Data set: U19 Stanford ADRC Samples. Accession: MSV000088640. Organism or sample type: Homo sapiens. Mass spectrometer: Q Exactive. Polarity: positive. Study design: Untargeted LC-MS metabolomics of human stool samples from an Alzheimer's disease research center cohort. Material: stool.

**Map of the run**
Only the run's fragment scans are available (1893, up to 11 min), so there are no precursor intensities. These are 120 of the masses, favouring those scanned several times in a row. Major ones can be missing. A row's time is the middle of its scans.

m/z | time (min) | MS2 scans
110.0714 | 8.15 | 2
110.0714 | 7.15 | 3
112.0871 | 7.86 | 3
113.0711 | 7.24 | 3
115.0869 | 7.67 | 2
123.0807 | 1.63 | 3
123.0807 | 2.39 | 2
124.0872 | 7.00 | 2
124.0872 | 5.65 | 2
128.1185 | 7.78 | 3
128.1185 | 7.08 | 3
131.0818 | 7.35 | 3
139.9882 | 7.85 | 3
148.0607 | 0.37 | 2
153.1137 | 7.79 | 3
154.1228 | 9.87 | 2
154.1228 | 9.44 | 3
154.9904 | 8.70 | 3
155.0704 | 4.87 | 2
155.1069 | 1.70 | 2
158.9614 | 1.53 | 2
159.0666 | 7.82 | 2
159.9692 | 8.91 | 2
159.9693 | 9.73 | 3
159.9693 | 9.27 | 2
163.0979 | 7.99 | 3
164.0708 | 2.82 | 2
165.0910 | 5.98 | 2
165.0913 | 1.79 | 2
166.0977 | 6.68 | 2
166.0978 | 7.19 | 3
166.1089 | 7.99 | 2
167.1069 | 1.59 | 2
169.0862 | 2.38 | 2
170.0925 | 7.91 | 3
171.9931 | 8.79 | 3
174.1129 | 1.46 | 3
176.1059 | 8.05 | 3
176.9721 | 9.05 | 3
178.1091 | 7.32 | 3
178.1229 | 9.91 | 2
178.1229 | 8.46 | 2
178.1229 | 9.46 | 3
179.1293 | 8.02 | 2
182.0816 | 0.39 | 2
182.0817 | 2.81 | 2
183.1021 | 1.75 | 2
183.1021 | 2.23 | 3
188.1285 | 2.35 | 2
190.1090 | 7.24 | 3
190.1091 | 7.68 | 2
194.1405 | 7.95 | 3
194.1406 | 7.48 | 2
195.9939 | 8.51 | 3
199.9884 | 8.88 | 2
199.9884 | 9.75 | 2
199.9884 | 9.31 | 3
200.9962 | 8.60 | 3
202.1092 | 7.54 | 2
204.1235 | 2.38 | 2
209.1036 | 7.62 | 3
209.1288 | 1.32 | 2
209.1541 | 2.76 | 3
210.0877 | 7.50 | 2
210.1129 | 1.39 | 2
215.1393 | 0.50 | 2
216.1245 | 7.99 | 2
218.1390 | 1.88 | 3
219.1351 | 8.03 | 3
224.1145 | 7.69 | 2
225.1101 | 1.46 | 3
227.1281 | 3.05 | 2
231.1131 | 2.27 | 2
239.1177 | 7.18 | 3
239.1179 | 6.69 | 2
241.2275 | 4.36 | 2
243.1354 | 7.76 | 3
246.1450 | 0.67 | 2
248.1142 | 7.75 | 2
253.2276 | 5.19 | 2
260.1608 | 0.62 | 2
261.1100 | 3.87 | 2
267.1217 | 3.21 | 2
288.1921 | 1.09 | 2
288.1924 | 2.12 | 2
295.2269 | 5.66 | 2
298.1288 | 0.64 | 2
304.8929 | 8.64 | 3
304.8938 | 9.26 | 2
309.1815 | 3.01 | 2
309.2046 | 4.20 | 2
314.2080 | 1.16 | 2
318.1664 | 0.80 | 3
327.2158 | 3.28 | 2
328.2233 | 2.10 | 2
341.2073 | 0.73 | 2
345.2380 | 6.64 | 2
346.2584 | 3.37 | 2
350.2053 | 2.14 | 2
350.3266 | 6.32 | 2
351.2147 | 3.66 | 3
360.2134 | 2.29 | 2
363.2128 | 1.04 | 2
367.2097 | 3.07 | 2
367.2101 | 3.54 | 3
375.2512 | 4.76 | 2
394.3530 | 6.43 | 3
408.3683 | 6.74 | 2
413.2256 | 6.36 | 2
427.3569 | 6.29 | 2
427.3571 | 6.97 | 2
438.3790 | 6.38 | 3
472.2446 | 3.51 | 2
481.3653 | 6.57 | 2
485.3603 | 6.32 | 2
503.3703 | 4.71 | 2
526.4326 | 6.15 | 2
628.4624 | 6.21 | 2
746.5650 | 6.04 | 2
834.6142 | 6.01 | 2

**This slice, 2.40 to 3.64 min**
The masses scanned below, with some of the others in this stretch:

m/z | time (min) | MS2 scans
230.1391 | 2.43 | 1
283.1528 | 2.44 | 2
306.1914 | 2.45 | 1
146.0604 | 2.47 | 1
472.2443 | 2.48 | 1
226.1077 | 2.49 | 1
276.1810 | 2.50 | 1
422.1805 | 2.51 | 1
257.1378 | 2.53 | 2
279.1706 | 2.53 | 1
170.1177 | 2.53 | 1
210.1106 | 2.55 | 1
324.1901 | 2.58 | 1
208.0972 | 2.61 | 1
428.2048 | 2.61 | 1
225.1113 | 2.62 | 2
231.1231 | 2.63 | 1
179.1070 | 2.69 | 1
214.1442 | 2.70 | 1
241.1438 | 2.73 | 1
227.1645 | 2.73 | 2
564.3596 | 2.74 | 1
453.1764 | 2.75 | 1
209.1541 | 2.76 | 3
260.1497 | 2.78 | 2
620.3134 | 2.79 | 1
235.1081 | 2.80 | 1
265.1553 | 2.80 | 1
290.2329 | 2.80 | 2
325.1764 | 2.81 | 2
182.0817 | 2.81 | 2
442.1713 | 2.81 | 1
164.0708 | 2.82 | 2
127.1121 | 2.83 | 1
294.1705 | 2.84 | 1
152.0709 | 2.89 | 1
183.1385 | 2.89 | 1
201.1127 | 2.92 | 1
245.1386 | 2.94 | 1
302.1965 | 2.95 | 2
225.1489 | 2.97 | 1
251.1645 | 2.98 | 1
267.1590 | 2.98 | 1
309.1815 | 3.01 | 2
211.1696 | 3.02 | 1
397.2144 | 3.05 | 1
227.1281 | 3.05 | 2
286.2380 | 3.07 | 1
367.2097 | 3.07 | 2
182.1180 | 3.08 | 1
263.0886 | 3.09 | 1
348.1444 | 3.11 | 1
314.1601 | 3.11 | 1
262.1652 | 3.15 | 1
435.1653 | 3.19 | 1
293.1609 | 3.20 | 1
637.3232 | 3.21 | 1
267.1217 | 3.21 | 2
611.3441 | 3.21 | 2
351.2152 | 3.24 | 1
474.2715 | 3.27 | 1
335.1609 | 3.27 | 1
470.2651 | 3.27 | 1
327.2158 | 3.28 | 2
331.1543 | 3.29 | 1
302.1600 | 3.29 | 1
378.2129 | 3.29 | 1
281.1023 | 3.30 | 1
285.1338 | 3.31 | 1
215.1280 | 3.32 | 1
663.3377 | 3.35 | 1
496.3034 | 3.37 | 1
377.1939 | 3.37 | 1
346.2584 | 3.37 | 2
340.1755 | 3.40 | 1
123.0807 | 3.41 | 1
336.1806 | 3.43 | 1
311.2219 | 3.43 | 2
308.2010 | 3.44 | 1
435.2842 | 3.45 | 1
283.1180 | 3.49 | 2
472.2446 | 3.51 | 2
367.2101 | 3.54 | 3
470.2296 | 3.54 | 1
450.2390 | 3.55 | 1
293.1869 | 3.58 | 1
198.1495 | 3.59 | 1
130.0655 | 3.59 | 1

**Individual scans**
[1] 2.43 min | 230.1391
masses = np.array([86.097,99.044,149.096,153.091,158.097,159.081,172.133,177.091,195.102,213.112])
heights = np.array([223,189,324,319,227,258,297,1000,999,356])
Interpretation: Composition C11H20NO4+; not identified further. Estimated probability 1.00.
Peak assignments: m/z 213.112 C11H17O4+ (NH3 lost) | m/z 195.102 C11H15O3+ (H2O + NH3 lost) | m/z 177.091 C11H13O2+ (2 H2O + NH3 lost) | m/z 172.133 C9H18NO2+ (C2H2O2 lost) | m/z 159.081 C11H11O+ | m/z 158.097 C11H12N+ | m/z 153.091 C9H13O2+ (C2H7NO2 lost) | m/z 149.096 C10H13O+ | m/z 99.044 C5H7O2+ (C6H13NO2 lost)

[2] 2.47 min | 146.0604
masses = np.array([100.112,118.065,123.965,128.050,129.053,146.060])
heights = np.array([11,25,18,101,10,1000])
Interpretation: Composition C9H8NO+; not identified further. Estimated probability 1.00.
Peak assignments: m/z 146.060 C9H8NO+ (precursor) | m/z 128.050 C9H6N+ (H2O lost) | m/z 118.065 C8H8N+ (CO lost)

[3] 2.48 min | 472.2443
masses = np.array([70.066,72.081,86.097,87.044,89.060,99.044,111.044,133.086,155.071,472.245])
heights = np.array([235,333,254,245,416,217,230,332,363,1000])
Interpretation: Tentative composition C25H34N3O6+. Estimated probability 0.59.
Peak assignments: m/z 472.245 C25H34N3O6+ (precursor) | m/z 155.071 C8H11O3+ | m/z 111.044 C6H7O2+ | m/z 99.044 C5H7O2+ | m/z 87.044 C4H7O2+ | m/z 86.097 C5H12N+ | m/z 72.081 C4H10N+ | m/z 70.066 C4H8N+

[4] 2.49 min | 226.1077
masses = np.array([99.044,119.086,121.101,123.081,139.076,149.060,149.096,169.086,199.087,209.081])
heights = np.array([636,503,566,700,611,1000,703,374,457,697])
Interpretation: Composition C11H16NO4+; not identified further. Estimated probability 0.99.
Peak assignments: m/z 209.081 C11H13O4+ (NH3 lost) | m/z 169.086 C9H13O3+ (C2H3NO lost) | m/z 149.096 C10H13O+ (CH3NO3 lost) | m/z 149.060 C9H9O2+ (C2H7NO2 lost) | m/z 139.076 C8H11O2+ (C3H5NO2 lost) | m/z 123.081 C8H11O+ (C3H5NO3 lost) | m/z 121.101 C9H13+ (C2H3NO4 lost) | m/z 119.086 C9H11+ (C2H5NO4 lost) | m/z 99.044 C5H7O2+ (C6H9NO2 lost)

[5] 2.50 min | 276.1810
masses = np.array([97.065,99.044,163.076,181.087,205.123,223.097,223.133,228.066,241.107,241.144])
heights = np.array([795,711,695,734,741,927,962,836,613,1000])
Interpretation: Composition C13H26NO5+; not identified further. Estimated probability 1.00.
Peak assignments: m/z 241.144 C13H21O4+ (H2O + NH3 lost) | m/z 223.133 C13H19O3+ (2 H2O + NH3 lost) | m/z 205.123 C13H17O2+ | m/z 181.087 C10H13O3+ | m/z 163.076 C10H11O2+ | m/z 99.044 C5H7O2+ (C8H19NO3 lost) | m/z 97.065 C6H9O+ (C7H17NO4 lost)

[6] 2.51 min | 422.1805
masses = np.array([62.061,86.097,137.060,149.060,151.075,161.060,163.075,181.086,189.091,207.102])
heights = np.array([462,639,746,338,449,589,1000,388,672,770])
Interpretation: Tentative composition C21H28NO8+. Estimated probability 0.81.
Peak assignments: m/z 207.102 C12H15O3+ | m/z 189.091 C12H13O2+ | m/z 181.086 C10H13O3+ | m/z 163.075 C10H11O2+ | m/z 161.060 C10H9O2+ | m/z 151.075 C9H11O2+ | m/z 149.060 C9H9O2+ | m/z 137.060 C8H9O2+ | m/z 86.097 C5H12N+ | m/z 62.061 C2H8NO+

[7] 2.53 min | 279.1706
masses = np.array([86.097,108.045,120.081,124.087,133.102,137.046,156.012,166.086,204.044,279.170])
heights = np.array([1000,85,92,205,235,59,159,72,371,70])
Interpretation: Likely formula C15H22N2O3 ([M+H]+, ion C15H23N2O3+). Estimated probability 0.95. Likely class: Carboxylic acids and derivatives.
Structure candidates for C15H22N2O3 [M+H]+, most likely first: H-Ile-Phe, CCC(C)C(N)C(=O)NC(Cc1ccccc1)C(=O)O (16%) | H-Leu-Phe-OH, CC(C)CC(N)C(=O)NC(Cc1ccccc1)C(=O)O (12%) | something else (72%)
Peak assignments: m/z 279.170 C15H23N2O3+ (precursor) | m/z 166.086 C9H12NO2+ (C6H11NO lost) | m/z 133.102 C10H13+ (C5H10N2O3 lost) | m/z 120.081 C8H10N+ (C7H13NO3 lost) | m/z 108.045 C6H6NO+ (C9H17NO2 lost) | m/z 86.097 C5H12N+ (C10H11NO3 lost)

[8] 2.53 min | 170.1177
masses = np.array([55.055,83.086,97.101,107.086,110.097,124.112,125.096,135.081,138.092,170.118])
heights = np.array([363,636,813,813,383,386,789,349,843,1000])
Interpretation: Composition C9H16NO2+; not identified further. Estimated probability 1.00.
Peak assignments: m/z 170.118 C9H16NO2+ (precursor) | m/z 138.092 C8H12NO+ (CH4O lost) | m/z 135.081 C9H11O+ (H2O + NH3 lost) | m/z 125.096 C8H13O+ (CH3NO lost) | m/z 124.112 C8H14N+ (CH2O2 lost) | m/z 110.097 C7H12N+ (C2H4O2 lost) | m/z 107.086 C8H11+ (CH5NO2 lost) | m/z 97.101 C7H13+ (C2H3NO2 lost) | m/z 83.086 C6H11+ (C3H5NO2 lost) | m/z 55.055 C4H7+ (C5H9NO2 lost)

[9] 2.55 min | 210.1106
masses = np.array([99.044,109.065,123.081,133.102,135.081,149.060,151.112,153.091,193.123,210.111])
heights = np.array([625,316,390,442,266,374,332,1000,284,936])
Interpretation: Composition C9H17NNaO3+; not identified further. This ion alone may not settle the call. Estimated probability 0.95.
Peak assignments: m/z 210.111 C9H17NNaO3+ (precursor) | m/z 153.091 C9H13O2+ | m/z 135.081 C9H11O+ | m/z 123.081 C8H11O+ | m/z 109.065 C7H9O+ | m/z 99.044 C5H7O2+ (C4H10NNaO lost)

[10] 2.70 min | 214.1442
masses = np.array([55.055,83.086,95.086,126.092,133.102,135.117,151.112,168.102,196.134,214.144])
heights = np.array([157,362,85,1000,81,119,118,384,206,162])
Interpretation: Composition C11H20NO3+; not identified further. Estimated probability 0.99.
Peak assignments: m/z 214.144 C11H20NO3+ (precursor) | m/z 196.134 C11H18NO2+ (H2O lost) | m/z 168.102 C9H14NO2+ (C2H6O lost) | m/z 151.112 C10H15O+ (CH5NO2 lost) | m/z 135.117 C10H15+ (CH5NO3 lost) | m/z 133.102 C10H13+ | m/z 126.092 C7H12NO+ (C4H8O2 lost) | m/z 95.086 C7H11+ (C4H9NO3 lost) | m/z 83.086 C6H11+ (C5H9NO3 lost) | m/z 55.055 C4H7+ (C7H13NO3 lost)

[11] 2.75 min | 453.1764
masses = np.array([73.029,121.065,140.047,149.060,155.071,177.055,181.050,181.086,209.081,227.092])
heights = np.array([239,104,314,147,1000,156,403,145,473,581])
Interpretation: Composition C22H29O10+; not identified further. Estimated probability 1.00. Likely class: Organooxygen compounds.
Peak assignments: m/z 227.092 C11H15O5+ | m/z 209.081 C11H13O4+ | m/z 181.086 C10H13O3+ | m/z 181.050 C9H9O4+ | m/z 177.055 C10H9O3+ | m/z 155.071 C8H11O3+ | m/z 149.060 C9H9O2+ | m/z 140.047 C7H8O3+• | m/z 121.065 C8H9O+ | m/z 73.029 C3H5O2+

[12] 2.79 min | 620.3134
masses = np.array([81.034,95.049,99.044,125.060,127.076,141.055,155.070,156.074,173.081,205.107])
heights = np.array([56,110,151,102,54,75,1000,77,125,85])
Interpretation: Likely formula C25H46O16 ([M+NH4]+, ion C25H50NO16+). Estimated probability 0.91. Likely class: Organooxygen compounds.
Structure candidates for C25H46O16 [M+NH4]+, most likely first: COCC1OC(OC2C(COC)OC(OC)C(OC)C2OC)C(OC)C(OC)C1OC1OC(CO)C(O)C(O)C1O (4%) | COCC1OC(CO)C(OCC2OC(CO)C(COCC3OC(CO)C(COC)C(O)C3O)C(O)C2O)C(O)C1O (4%) | COCC1OC(O)C(OC)C(OC)C1OC1OC(COC)C(OC2OC(CO)C(O)C(OC)C2O)C(OC)C1OC (in silico) (3%) | something else (89%)
Peak assignments: m/z 205.107 C9H17O5+ | m/z 173.081 C8H13O4+ | m/z 155.070 C8H11O3+ | m/z 141.055 C7H9O3+ | m/z 127.076 C7H11O2+ | m/z 125.060 C7H9O2+ | m/z 99.044 C5H7O2+ | m/z 95.049 C6H7O+ | m/z 81.034 C5H5O+

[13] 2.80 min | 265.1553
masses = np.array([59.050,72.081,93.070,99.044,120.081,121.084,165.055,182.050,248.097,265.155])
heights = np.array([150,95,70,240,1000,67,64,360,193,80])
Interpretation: [M+H]+ of C14H20N2O3; a weak lead is Phenylalanylvaline, CC(C)C(NC(=O)C(N)Cc1ccccc1)C(=O)O or something close to it. Estimated probability 0.52. Likely class: Carboxylic acids and derivatives.
Peak assignments: m/z 265.155 C14H21N2O3+ (precursor) | m/z 165.055 C9H9O3+ (C5H12N2 lost) | m/z 120.081 C8H10N+ (C6H11NO3 lost) | m/z 99.044 C5H7O2+ (C9H14N2O lost) | m/z 93.070 C7H9+ (C7H12N2O3 lost) | m/z 72.081 C4H10N+ (C10H11NO3 lost) | m/z 59.050 C3H7O+

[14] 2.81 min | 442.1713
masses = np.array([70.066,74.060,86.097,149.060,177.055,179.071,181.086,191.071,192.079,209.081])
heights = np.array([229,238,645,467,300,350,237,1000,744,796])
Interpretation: Tentative composition C20H28NO10+. Estimated probability 0.83.
Peak assignments: m/z 209.081 C11H13O4+ | m/z 192.079 C11H12O3+• | m/z 191.071 C11H11O3+ | m/z 181.086 C10H13O3+ | m/z 179.071 C10H11O3+ | m/z 177.055 C10H9O3+ | m/z 149.060 C9H9O2+ | m/z 86.097 C5H12N+ | m/z 74.060 C3H8NO+ | m/z 70.066 C4H8N+

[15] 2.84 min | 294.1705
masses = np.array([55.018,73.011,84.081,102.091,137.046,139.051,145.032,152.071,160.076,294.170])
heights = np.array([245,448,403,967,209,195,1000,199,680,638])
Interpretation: Tentative composition C16H24NO4+. Estimated probability 0.81.
Peak assignments: m/z 294.170 C16H24NO4+ (precursor) | m/z 160.076 C10H10NO+ (C6H14O3 lost) | m/z 152.071 C8H10NO2+ (C8H14O2 lost) | m/z 102.091 C5H12NO+ (C11H12O3 lost) | m/z 84.081 C5H10N+ | m/z 55.018 C3H3O+

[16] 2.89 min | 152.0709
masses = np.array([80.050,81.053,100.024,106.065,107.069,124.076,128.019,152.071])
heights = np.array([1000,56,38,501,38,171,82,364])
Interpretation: Composition C8H10NO2+; not identified further. Estimated probability 0.98.
Peak assignments: m/z 152.071 C8H10NO2+ (precursor) | m/z 124.076 C7H10NO+ (CO lost) | m/z 106.065 C7H8N+ (CH2O2 lost) | m/z 80.050 C5H6N+ (C3H4O2 lost)

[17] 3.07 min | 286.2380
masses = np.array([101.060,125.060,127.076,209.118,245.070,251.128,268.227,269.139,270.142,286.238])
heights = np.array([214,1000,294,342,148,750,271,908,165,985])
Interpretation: Tentative composition C16H32NO3+.

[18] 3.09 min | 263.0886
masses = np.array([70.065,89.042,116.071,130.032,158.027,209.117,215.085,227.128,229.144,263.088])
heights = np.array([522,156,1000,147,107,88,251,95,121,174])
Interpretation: Tentative composition C9H15N2O7+. This spectrum alone may not be enough to confirm it. Estimated probability 0.56.
Peak assignments: m/z 263.088 C9H15N2O7+ (precursor) | m/z 116.071 C5H10NO2+ (C4H5NO5 lost) | m/z 70.065 C4H8N+ (C5H7NO7 lost)

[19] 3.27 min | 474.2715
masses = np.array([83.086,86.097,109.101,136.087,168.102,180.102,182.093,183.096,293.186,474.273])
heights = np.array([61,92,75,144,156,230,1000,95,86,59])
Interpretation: Tentative composition C24H36N5O5+. Estimated probability 0.58.
Peak assignments: m/z 474.273 C24H36N5O5+ (precursor) | m/z 293.186 C16H25N2O3+ (C8H11N3O2 lost) | m/z 182.093 C8H12N3O2+ | m/z 180.102 C10H14NO2+ | m/z 168.102 C9H14NO2+ | m/z 136.087 C7H10N3+ | m/z 109.101 C8H13+ | m/z 86.097 C5H12N+ | m/z 83.086 C6H11+

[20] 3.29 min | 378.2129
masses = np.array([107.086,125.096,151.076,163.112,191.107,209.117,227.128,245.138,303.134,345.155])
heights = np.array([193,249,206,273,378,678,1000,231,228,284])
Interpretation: Likely formula C17H28O8 ([M+NH4]+, ion C17H32NO8+). Estimated probability 0.98.
Peak assignments: m/z 245.138 C12H21O5+ (C5H11NO3 lost) | m/z 227.128 C12H19O4+ (C5H13NO4 lost) | m/z 191.107 C12H15O2+ | m/z 163.112 C11H15O+ | m/z 151.076 C9H11O2+ | m/z 125.096 C8H13O+ | m/z 107.086 C8H11+

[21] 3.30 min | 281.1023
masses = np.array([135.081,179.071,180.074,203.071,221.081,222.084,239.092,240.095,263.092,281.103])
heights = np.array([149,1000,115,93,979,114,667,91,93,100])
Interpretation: Likely formula C14H16O6 ([M+H]+, ion C14H17O6+). Estimated probability 0.85.
Peak assignments: m/z 281.103 C14H17O6+ (precursor) | m/z 263.092 C14H15O5+ (H2O lost) | m/z 239.092 C12H15O5+ (C2H2O lost) | m/z 221.081 C12H13O4+ (C2H4O2 lost) | m/z 203.071 C12H11O3+ (C2H6O3 lost) | m/z 179.071 C10H11O3+ (C4H6O3 lost) | m/z 135.081 C9H11O+ (C5H6O5 lost)

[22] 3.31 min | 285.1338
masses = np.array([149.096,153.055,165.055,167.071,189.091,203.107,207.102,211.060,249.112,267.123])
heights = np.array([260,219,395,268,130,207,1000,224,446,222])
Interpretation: Likely formula C14H20O6 ([M+H]+, ion C14H21O6+). Estimated probability 0.96.
Structure candidates for C14H20O6 [M+H]+, most likely first: Cc1c(CCCC(C)O)oc(CCC(=O)O)c1C(=O)O (20%) | something else (80%)
Peak assignments: m/z 267.123 C14H19O5+ (H2O lost) | m/z 249.112 C14H17O4+ (2 H2O lost) | m/z 211.060 C10H11O5+ (C4H10O lost) | m/z 207.102 C12H15O3+ (C2H6O3 lost) | m/z 203.107 C13H15O2+ | m/z 189.091 C12H13O2+ | m/z 167.071 C9H11O3+ (C5H10O3 lost) | m/z 165.055 C9H9O3+ (C5H12O3 lost) | m/z 153.055 C8H9O3+ (C6H12O3 lost) | m/z 149.096 C10H13O+ (C4H8O5 lost)

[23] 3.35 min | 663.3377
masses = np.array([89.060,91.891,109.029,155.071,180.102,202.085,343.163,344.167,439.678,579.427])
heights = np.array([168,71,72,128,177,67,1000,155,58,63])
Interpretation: Likely formula C17H24N2O4 ([2M+Na]+, ion C34H48N4NaO8+). This ion alone may not settle the call. Estimated probability 0.86.
Peak assignments: m/z 202.085 C10H13NNaO2+ | m/z 180.102 C10H14NO2+ | m/z 155.071 C8H11O3+ | m/z 109.029 C6H5O2+

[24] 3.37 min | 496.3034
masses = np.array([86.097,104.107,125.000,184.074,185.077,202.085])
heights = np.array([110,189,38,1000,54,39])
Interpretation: [M+H]+ of PC 15:0, C23H46NO8P. Estimated probability 0.94.
Peak assignments: m/z 184.074 C5H15NO4P+ | m/z 104.107 C5H14NO+ | m/z 86.097 C5H12N+

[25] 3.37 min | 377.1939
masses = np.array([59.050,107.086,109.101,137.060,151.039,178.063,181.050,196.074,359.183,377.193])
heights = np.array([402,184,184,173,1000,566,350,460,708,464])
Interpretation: Tentative composition C19H30NaO6+. This ion alone may not settle the call. Estimated probability 0.76.
Peak assignments: m/z 377.193 C19H30NaO6+ (precursor) | m/z 359.183 C19H28NaO5+ (H2O lost) | m/z 196.074 C10H12O4+• | m/z 181.050 C9H9O4+ (C10H21NaO2 lost) | m/z 178.063 C10H10O3+• | m/z 151.039 C8H7O3+ | m/z 137.060 C8H9O2+ | m/z 109.101 C8H13+ | m/z 107.086 C8H11+ | m/z 59.050 C3H7O+

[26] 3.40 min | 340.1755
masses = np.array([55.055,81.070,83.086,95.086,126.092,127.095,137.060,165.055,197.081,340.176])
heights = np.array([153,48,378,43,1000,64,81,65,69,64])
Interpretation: Tentative composition C17H26NO6+. Estimated probability 0.86.
Peak assignments: m/z 340.176 C17H26NO6+ (precursor) | m/z 197.081 C10H13O4+ (C7H13NO2 lost) | m/z 165.055 C9H9O3+ (C8H17NO3 lost) | m/z 137.060 C8H9O2+ | m/z 126.092 C7H12NO+ | m/z 95.086 C7H11+ | m/z 83.086 C6H11+ | m/z 81.070 C6H9+ | m/z 55.055 C4H7+

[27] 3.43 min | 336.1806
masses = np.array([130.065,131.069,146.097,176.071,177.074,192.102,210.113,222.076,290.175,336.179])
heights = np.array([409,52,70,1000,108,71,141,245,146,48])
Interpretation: Likely formula C18H25NO5 ([M+H]+, ion C18H26NO5+). Estimated probability 0.97. Likely class: Carboxylic acids and derivatives.
Structure candidates for C18H25NO5 [M+H]+, most likely first: CCCCCC(=O)CC(NC(Cc1ccccc1)C(=O)O)C(=O)O (in silico) (17%) | something else (83%)
Peak assignments: m/z 336.179 C18H26NO5+ (precursor) | m/z 290.175 C17H24NO3+ (CH2O2 lost) | m/z 222.076 C11H12NO4+ (C7H14O lost) | m/z 210.113 C11H16NO3+ (C7H10O2 lost) | m/z 192.102 C11H14NO2+ (C7H12O3 lost) | m/z 176.071 C10H10NO2+ (C8H16O3 lost) | m/z 146.097 C10H12N+ (C8H14O5 lost) | m/z 130.065 C9H8N+

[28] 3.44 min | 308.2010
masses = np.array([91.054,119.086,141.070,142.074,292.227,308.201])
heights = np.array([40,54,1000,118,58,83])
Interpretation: Composition C21H26NO+; not identified further. Estimated probability 0.98. Likely class: Naphthalenes.
Peak assignments: m/z 308.201 C21H26NO+ (precursor) | m/z 141.070 C11H9+ (C10H17NO lost) | m/z 119.086 C9H11+ (C12H15NO lost) | m/z 91.054 C7H7+

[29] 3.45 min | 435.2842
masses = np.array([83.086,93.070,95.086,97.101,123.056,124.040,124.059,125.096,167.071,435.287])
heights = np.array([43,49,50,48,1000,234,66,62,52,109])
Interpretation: Fragments with one fitting formula: 167.071 C9H11O3+, 125.096 C8H13O+, 124.040 C6H6NO2+, 123.056 C6H7N2O+. Tentative formulas, best first: C24H39N2O5+, score 0.12.

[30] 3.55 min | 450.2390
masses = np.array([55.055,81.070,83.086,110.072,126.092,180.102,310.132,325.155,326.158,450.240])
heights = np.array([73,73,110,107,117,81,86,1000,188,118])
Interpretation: Tentative composition C26H32N3O4+. Estimated probability 0.57.
Peak assignments: m/z 450.240 C26H32N3O4+ (precursor) | m/z 325.155 C19H21N2O3+ (C7H11NO lost) | m/z 180.102 C10H14NO2+ | m/z 126.092 C7H12NO+ | m/z 110.072 C5H8N3+ | m/z 83.086 C6H11+ | m/z 81.070 C6H9+ | m/z 55.055 C4H7+

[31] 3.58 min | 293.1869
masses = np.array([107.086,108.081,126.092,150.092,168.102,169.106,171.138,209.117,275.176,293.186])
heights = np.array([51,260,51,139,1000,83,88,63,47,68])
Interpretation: Composition C16H25N2O3+; not identified further. Possibly formed in the source. Estimated probability 0.98.
Peak assignments: m/z 293.186 C16H25N2O3+ (precursor) | m/z 275.176 C16H23N2O2+ (H2O lost) | m/z 209.117 C12H17O3+ (C4H8N2 lost) | m/z 171.138 C10H19O2+ (C6H6N2O lost) | m/z 168.102 C9H14NO2+ (C7H11NO lost) | m/z 150.092 C9H12NO+ (C7H13NO2 lost) | m/z 126.092 C7H12NO+ (C9H13NO2 lost) | m/z 108.081 C7H10N+ (C9H15NO3 lost) | m/z 107.086 C8H11+ (C8H14N2O3 lost)

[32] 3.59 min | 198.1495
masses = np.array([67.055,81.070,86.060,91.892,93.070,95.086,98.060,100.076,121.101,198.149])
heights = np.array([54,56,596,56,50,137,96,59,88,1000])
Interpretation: Composition C11H20NO2+; not identified further. Estimated probability 0.99.
Peak assignments: m/z 198.149 C11H20NO2+ (precursor) | m/z 121.101 C9H13+ (C2H7NO2 lost) | m/z 100.076 C5H10NO+ (C6H10O lost) | m/z 98.060 C5H8NO+ (C6H12O lost) | m/z 95.086 C7H11+ (C4H9NO2 lost) | m/z 93.070 C7H9+ (C4H11NO2 lost) | m/z 86.060 C4H8NO+ (C7H12O lost) | m/z 81.070 C6H9+ (C5H11NO2 lost) | m/z 67.055 C5H7+ (C6H13NO2 lost)

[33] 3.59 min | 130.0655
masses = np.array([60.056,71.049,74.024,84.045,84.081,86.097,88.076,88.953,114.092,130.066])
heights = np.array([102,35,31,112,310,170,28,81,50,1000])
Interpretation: Tentative composition C9H8N+. Possibly formed in the source.

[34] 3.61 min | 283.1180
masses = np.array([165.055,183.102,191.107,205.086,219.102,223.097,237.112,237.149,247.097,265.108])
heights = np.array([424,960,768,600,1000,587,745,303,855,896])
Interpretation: Likely formula C14H18O6 ([M+H]+, ion C14H19O6+). Estimated probability 0.93.
Structure candidates for C14H18O6 [M+H]+, most likely first: CC1CCC2C(=O)C(=O)OC3OC4(C)CCC1C32OO4 (38%) | CC1C(=O)OC2OC3(C)CCC4CC(=O)CC1C42OO3 (3%) | something else (59%)
Peak assignments: m/z 265.108 C14H17O5+ (H2O lost) | m/z 247.097 C14H15O4+ (2 H2O lost) | m/z 237.112 C13H17O4+ (CH2O2 lost) | m/z 223.097 C12H15O4+ (C2H4O2 lost) | m/z 219.102 C13H15O3+ (CH2O2 + H2O lost) | m/z 205.086 C12H13O3+ (C2H6O3 lost) | m/z 191.107 C12H15O2+ (C2H4O4 lost) | m/z 183.102 C10H15O3+ (C4H4O3 lost) | m/z 165.055 C9H9O3+ (C5H10O3 lost)

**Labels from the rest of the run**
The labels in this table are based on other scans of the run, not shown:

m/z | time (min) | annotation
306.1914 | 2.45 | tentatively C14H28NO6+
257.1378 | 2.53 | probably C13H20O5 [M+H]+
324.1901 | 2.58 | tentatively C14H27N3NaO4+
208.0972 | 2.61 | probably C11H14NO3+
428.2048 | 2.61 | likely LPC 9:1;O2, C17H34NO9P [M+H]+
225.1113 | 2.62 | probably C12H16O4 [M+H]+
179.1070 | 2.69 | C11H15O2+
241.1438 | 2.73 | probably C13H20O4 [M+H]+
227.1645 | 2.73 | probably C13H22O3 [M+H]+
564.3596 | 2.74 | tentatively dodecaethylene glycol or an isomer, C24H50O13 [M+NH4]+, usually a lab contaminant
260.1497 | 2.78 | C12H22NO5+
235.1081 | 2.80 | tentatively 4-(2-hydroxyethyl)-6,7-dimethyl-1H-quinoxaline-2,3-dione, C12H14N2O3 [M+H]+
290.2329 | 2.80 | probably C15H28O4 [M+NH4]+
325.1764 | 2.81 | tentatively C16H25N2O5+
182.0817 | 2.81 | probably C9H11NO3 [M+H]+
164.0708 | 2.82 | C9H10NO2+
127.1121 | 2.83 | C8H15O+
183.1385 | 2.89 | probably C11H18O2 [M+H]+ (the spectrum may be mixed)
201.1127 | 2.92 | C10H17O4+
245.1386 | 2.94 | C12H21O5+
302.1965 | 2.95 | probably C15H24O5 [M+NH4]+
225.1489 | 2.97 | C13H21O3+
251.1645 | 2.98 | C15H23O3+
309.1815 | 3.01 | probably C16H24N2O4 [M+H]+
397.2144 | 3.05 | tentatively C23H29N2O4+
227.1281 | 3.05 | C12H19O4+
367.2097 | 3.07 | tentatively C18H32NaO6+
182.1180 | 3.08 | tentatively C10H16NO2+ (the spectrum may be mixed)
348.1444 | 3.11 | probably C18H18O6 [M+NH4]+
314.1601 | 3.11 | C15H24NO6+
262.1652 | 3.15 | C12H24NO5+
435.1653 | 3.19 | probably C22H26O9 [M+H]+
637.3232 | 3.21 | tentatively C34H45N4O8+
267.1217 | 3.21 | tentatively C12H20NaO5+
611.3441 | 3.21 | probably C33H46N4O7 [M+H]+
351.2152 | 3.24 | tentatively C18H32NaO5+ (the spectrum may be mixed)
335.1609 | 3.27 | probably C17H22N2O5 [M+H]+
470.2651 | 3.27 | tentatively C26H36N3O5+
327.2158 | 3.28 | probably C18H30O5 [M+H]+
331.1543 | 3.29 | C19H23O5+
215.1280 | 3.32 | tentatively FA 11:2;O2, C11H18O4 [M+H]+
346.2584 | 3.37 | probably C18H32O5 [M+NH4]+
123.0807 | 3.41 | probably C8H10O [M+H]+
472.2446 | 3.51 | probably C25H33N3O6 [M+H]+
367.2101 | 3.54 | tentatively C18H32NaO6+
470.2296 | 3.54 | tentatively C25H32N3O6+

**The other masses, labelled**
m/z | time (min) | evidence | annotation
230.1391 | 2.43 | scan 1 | C11H20NO4+
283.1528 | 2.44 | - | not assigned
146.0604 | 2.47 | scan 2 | C9H8NO+
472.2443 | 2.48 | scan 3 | tentatively C25H34N3O6+
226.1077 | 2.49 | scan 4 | C11H16NO4+
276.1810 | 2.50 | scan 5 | C13H26NO5+
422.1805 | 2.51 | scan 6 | tentatively C21H28NO8+
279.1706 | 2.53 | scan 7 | probably C15H22N2O3 [M+H]+
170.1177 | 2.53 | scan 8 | C9H16NO2+
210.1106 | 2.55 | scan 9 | probably C9H17NNaO3+
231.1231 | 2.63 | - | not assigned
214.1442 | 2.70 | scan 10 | C11H20NO3+
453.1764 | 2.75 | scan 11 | C22H29O10+
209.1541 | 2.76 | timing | probably [M+H-H2O]+ of the molecule that gives 227.1645 (C13H22O3)
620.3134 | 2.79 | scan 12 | probably C25H46O16 [M+NH4]+
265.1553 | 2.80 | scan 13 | tentatively Phenylalanylvaline or an isomer, C14H20N2O3 [M+H]+
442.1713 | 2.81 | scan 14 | tentatively C20H28NO10+
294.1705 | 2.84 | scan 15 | tentatively C16H24NO4+
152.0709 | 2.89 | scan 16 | C8H10NO2+
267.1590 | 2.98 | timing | probably [M+H-H2O]+ of the molecule that gives 302.1965 (C15H24O5)
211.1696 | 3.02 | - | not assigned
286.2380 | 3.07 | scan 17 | tentatively C16H32NO3+
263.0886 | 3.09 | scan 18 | tentatively C9H15N2O7+
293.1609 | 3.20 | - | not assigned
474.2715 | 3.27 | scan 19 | tentatively C24H36N5O5+
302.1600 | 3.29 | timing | probably [M+NH4]+ of the molecule that gives 285.1338 (C14H20O6)
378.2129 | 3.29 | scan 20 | probably C17H28O8 [M+NH4]+
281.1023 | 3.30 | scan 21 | probably C14H16O6 [M+H]+
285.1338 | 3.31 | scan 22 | probably C14H20O6 [M+H]+
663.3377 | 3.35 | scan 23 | probably C17H24N2O4 [2M+Na]+
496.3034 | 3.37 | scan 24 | PC 15:0, C23H46NO8P [M+H]+
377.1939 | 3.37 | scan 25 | tentatively C19H30NaO6+
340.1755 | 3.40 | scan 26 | tentatively C17H26NO6+
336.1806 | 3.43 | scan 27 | probably C18H25NO5 [M+H]+
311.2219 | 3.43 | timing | probably [M+H-H2O]+ of the molecule that gives 346.2584 (C18H32O5)
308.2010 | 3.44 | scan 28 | C21H26NO+
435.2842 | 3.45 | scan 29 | not assigned
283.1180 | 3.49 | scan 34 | probably C14H18O6 [M+H]+
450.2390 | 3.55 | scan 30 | tentatively C26H32N3O4+
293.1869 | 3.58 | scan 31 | C16H25N2O3+
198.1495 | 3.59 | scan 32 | C11H20NO2+
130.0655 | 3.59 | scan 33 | tentatively C9H8N+

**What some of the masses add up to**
- At 2.73 min, 2 masses probably come from one molecule, C13H22O3: 227.1645 [M+H]+ and 209.1541 [M+H-H2O]+.
- At 2.95 min, 2 masses probably come from one molecule, C15H24O5: 302.1965 [M+NH4]+ and 267.1590 [M+H-H2O]+.
- At 3.31 min, 2 masses probably come from one molecule, C14H20O6: 285.1338 [M+H]+ and 302.1600 [M+NH4]+.
- At 3.37 min, 2 masses probably come from one molecule, C18H32O5: 346.2584 [M+NH4]+ and 311.2219 [M+H-H2O]+.